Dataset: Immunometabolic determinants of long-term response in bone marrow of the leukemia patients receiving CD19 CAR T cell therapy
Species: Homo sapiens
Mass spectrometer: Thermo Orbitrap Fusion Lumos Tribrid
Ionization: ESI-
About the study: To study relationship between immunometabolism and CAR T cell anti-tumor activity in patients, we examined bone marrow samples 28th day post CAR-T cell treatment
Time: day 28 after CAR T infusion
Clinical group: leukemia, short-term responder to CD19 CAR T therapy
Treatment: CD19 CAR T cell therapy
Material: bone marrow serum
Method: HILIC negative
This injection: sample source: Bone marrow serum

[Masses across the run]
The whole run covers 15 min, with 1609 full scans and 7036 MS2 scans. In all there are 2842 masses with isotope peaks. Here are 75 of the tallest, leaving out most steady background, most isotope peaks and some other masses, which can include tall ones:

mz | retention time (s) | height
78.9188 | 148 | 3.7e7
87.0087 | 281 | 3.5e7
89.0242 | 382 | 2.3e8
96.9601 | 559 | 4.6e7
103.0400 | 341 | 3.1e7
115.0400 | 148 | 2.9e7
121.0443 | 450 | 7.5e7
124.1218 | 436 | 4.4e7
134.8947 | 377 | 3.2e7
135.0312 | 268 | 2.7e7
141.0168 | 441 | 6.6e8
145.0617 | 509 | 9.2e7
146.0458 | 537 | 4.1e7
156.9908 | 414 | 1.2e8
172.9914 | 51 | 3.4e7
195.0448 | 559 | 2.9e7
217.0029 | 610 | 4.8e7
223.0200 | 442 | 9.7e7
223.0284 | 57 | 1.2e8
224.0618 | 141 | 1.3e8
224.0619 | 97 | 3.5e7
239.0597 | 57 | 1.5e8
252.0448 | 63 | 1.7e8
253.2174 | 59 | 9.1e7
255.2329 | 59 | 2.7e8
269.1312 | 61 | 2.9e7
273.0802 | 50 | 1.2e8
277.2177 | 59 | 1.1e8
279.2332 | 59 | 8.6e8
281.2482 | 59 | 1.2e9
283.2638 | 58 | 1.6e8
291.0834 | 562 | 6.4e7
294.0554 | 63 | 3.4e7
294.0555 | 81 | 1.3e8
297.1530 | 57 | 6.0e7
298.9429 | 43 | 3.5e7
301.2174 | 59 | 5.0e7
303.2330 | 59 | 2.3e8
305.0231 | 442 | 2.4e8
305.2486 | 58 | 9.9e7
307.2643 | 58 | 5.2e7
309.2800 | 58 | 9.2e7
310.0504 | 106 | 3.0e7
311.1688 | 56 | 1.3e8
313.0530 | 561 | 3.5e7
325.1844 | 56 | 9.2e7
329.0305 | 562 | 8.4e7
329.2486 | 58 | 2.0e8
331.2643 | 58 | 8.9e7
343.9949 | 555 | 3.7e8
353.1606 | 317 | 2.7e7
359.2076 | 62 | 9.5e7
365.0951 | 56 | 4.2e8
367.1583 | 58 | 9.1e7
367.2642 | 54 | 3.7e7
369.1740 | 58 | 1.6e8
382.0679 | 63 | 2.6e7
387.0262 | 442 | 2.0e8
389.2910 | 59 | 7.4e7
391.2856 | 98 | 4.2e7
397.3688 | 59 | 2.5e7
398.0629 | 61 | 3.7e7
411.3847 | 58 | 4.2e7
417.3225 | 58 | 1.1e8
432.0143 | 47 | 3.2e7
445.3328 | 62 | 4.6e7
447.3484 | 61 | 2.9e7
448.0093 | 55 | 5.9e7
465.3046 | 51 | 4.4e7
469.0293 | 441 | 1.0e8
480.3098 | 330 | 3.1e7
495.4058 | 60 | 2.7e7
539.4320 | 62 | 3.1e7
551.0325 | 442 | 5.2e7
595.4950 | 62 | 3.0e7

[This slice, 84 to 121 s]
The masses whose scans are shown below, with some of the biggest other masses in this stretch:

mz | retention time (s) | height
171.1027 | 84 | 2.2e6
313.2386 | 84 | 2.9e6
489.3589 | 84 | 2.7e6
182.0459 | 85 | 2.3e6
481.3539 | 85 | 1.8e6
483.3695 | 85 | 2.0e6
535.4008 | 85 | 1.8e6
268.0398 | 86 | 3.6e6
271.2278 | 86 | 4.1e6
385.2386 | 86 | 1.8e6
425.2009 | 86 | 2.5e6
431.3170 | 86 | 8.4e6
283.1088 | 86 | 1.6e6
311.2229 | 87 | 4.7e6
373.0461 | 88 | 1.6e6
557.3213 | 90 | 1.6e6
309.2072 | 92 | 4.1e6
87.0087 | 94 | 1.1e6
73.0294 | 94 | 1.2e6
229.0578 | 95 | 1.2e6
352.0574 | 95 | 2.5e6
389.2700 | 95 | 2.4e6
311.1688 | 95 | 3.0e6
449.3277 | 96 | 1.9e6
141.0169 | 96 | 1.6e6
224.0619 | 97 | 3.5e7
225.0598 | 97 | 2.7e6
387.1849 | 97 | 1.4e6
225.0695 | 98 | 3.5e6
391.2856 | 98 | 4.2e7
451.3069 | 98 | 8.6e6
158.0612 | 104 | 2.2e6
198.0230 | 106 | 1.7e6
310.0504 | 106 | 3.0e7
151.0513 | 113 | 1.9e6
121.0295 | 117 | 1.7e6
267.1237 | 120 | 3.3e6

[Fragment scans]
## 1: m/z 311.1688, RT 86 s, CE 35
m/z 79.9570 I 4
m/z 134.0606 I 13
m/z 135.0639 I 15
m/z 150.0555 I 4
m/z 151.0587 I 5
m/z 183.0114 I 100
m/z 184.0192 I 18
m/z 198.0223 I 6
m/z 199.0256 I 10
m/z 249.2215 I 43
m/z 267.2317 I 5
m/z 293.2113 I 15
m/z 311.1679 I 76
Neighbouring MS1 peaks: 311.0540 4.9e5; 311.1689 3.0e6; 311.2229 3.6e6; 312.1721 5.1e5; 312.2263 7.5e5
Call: C17H27O3S-; most likely C17H28O3S as [M-H]-. No structure assigned. Class: Benzene and substituted derivatives.
Fragment ions: m/z 151.0587 C9H11S- | m/z 183.0114 C8H7O3S- | m/z 184.0192 C8H8O3S-• | m/z 311.1679 C17H27O3S- (precursor)
Chance of each structure for C17H28O3S [M-H]-: 7% 4-undecan-3-ylbenzenesulfonic acid, CCCCCCCCC(CC)c1ccc(S(=O)(=O)O)cc1 | 4% 4-undecan-6-ylbenzenesulfonic acid, CCCCCC(CCCCC)c1ccc(S(=O)(=O)O)cc1 | 3% C11-LAS, CCCCCCC(CCCC)c1ccc(S(=O)(=O)O)cc1 | 3% 4-undecan-4-ylbenzenesulfonic acid, CCCCCCCC(CCC)c1ccc(S(=O)(=O)O)cc1 (in silico) | 83% other

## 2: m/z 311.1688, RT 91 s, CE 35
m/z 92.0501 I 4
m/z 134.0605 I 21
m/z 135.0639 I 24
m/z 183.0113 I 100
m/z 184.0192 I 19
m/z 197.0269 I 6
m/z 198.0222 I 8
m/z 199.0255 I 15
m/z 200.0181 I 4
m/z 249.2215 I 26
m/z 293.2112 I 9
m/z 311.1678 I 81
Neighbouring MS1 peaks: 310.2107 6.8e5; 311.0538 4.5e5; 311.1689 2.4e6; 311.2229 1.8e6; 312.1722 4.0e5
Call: C17H27O3S-; most likely C17H28O3S as [M-H]-. No structure assigned. Class: Benzene and substituted derivatives.
Fragment ions: m/z 183.0113 C8H7O3S- | m/z 184.0192 C8H8O3S-• | m/z 197.0269 C9H9O3S- | m/z 311.1678 C17H27O3S- (precursor)
Chance of each structure for C17H28O3S [M-H]-: 5% 4-undecan-2-ylbenzenesulfonic acid, CCCCCCCCCC(C)c1ccc(S(=O)(=O)O)cc1 | 5% 4-undecan-3-ylbenzenesulfonic acid, CCCCCCCCC(CC)c1ccc(S(=O)(=O)O)cc1 | 3% 4-undecan-6-ylbenzenesulfonic acid, CCCCCC(CCCCC)c1ccc(S(=O)(=O)O)cc1 | 87% other

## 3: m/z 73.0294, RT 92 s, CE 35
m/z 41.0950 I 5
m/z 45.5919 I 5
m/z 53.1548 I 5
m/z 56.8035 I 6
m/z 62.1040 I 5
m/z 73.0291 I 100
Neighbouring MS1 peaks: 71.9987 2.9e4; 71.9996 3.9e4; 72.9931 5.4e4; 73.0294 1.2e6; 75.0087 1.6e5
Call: Composition C3H5O2-; not identified further. A better scan would help confirm this.

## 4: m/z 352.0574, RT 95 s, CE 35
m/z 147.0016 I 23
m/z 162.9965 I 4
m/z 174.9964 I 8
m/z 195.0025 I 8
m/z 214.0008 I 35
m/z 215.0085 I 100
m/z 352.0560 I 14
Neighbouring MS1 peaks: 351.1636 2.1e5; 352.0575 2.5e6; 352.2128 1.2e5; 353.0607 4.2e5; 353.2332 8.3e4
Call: Level 2: 4'-O-Demethyl pantoprazole sulfide | C15H13F2N3O3S | [M-H]- | C(Sc1nc2ccc(OC(F)F)cc2[nH]1)c1[nH]ccc(=O)c1OC.
Fragment ions: m/z 195.0025 C8H4FN2OS- | m/z 214.0008 C8H4F2N2OS-• | m/z 215.0085 C8H5F2N2OS- (piece *Sc1nc2ccc(OC(F)F)cc2[nH]1) | m/z 352.0560 C15H12F2N3O3S- (precursor)

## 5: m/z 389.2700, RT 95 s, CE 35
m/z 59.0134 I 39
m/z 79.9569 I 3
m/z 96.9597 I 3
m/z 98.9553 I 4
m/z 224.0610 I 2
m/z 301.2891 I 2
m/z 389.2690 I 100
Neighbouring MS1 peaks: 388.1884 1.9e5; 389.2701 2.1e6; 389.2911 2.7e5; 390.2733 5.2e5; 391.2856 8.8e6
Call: Tentative composition C24H37O4-.
Fragment ions: m/z 59.0134 C2H3O2- | m/z 301.2891 C22H37- (C2O4 lost) | m/z 389.2690 C24H37O4- (precursor)

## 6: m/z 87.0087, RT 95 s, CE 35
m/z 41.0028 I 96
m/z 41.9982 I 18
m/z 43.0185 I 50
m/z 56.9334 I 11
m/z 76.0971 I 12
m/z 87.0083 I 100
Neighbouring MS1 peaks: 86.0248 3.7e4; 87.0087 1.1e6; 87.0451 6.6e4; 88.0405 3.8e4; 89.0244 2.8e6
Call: Composition C3H3O3-; not identified further.
Fragment ions: m/z 41.0028 C2HO- (CH2O2 lost) | m/z 43.0185 C2H3O- (CO2 lost) | m/z 87.0083 C3H3O3- (precursor)

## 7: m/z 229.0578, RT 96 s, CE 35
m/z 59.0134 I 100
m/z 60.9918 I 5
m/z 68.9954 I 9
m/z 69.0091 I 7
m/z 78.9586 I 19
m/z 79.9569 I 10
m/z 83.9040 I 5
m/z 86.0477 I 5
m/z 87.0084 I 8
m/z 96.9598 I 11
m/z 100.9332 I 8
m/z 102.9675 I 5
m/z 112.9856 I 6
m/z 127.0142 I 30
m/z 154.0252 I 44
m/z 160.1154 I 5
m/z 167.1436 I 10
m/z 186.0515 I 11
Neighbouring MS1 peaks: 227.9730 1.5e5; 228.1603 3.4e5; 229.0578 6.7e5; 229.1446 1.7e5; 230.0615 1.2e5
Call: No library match. Candidate ion formulas, none certain: C7H9N4O5-, score 0.88. The first would be C7H10N4O5 as [M-H]-. If C7H9N4O5-: fragments: 186.0515 C6H8N3O4-, 154.0252 C5H4N3O3-, 127.0142 C4H3N2O3-, 87.0084 C3H3O3-, 69.0091 C2HN2O-, 59.0134 C2H3O2-. Losses from the precursor: HNCO to 186.0515, C2H5NO2 to 154.0252.

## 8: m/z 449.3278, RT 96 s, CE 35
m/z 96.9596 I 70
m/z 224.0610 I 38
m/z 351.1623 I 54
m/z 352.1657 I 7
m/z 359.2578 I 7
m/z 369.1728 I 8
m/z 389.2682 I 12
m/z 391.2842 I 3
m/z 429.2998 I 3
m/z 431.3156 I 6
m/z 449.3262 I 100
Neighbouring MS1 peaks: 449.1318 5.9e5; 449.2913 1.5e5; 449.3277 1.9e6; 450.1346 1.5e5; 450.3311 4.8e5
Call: Tentative composition C27H45O5-.

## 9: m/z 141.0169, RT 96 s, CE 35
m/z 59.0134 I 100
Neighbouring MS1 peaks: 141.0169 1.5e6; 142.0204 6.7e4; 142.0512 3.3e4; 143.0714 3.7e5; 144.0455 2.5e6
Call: Composition C4H6NaO4-; not identified further. This ion alone may not settle the call.
Fragment ions: m/z 59.0134 C2H3O2- (C2H3NaO2 lost)

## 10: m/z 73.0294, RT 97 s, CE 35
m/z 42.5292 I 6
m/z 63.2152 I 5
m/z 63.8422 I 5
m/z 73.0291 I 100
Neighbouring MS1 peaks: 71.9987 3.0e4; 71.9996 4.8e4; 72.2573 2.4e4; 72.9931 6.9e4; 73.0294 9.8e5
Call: Composition C3H5O2-; not identified further. A better scan would help confirm this.

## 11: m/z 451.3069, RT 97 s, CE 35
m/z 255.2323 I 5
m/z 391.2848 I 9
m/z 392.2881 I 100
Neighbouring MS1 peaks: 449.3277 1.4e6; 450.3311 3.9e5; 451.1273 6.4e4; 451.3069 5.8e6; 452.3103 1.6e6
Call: Tentative composition C26H43O6-. Much of the strong signal is not assigned to this ion.

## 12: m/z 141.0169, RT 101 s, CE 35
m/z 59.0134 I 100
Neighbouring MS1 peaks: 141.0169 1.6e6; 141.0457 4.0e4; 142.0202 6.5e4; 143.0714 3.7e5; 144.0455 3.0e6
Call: Composition C4H6NaO4-; not identified further. This ion alone may not settle the call.
Fragment ions: m/z 59.0134 C2H3O2- (C2H3NaO2 lost)

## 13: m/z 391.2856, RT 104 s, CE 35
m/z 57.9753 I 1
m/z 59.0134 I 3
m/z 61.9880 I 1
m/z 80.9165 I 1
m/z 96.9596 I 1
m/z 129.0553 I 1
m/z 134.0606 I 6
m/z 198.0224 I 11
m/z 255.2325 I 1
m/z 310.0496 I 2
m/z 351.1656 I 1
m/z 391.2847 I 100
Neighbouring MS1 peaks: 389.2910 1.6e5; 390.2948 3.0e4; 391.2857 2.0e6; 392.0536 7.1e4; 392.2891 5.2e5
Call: Tentative composition C24H39O4-.

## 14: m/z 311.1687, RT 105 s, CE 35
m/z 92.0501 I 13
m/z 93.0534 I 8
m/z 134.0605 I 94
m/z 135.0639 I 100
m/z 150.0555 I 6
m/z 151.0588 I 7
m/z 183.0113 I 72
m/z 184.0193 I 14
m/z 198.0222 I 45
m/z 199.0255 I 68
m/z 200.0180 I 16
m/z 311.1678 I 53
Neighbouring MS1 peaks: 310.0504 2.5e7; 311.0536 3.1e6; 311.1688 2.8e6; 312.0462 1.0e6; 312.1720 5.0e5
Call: C17H27O3S-; most likely C17H28O3S as [M-H]-. No structure assigned. Much of the strong signal is not assigned to this ion. The spectrum may be mixed.

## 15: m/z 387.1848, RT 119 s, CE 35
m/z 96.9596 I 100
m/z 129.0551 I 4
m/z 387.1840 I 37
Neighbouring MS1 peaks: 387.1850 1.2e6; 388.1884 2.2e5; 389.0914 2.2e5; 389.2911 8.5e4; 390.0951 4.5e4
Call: Tentative composition C19H31O6S-.
Fragment ions: m/z 96.9596 HO4S- | m/z 129.0551 C6H9O3- | m/z 387.1840 C19H31O6S- (precursor)

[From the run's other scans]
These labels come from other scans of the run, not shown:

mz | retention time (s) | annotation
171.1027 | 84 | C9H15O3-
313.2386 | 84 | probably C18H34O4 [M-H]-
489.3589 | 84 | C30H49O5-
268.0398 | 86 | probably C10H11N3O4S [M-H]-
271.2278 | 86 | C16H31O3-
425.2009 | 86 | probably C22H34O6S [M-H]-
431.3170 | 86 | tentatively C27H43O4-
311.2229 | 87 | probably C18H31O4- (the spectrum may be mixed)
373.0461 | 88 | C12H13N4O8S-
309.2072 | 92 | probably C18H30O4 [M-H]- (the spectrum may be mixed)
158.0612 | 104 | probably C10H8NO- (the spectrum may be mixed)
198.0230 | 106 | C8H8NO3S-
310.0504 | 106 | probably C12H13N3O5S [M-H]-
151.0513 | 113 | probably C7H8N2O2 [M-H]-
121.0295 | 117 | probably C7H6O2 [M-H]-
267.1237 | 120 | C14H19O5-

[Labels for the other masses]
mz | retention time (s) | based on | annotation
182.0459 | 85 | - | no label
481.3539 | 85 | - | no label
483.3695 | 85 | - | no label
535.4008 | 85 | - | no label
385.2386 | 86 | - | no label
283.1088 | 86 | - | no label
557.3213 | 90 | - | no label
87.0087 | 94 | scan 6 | C3H3O3-
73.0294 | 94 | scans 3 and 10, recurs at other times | probably C3H5O2- (perhaps background, or a peak's tail)
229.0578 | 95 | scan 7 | no label
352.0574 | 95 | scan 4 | putatively 4'-O-Demethyl pantoprazole sulfide, C15H13F2N3O3S [M-H]-
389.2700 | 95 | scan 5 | tentatively C24H37O4-
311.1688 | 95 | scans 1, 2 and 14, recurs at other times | probably C17H28O3S [M-H]- (perhaps background, or a peak's tail)
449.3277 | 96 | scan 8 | tentatively C27H45O5-
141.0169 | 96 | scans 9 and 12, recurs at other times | probably C4H6NaO4- (perhaps background, or a peak's tail)
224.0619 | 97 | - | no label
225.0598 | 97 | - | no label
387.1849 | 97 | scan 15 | tentatively C19H31O6S-
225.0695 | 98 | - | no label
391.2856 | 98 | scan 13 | tentatively C24H39O4-
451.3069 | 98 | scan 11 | tentatively C26H43O6- (the spectrum may be mixed)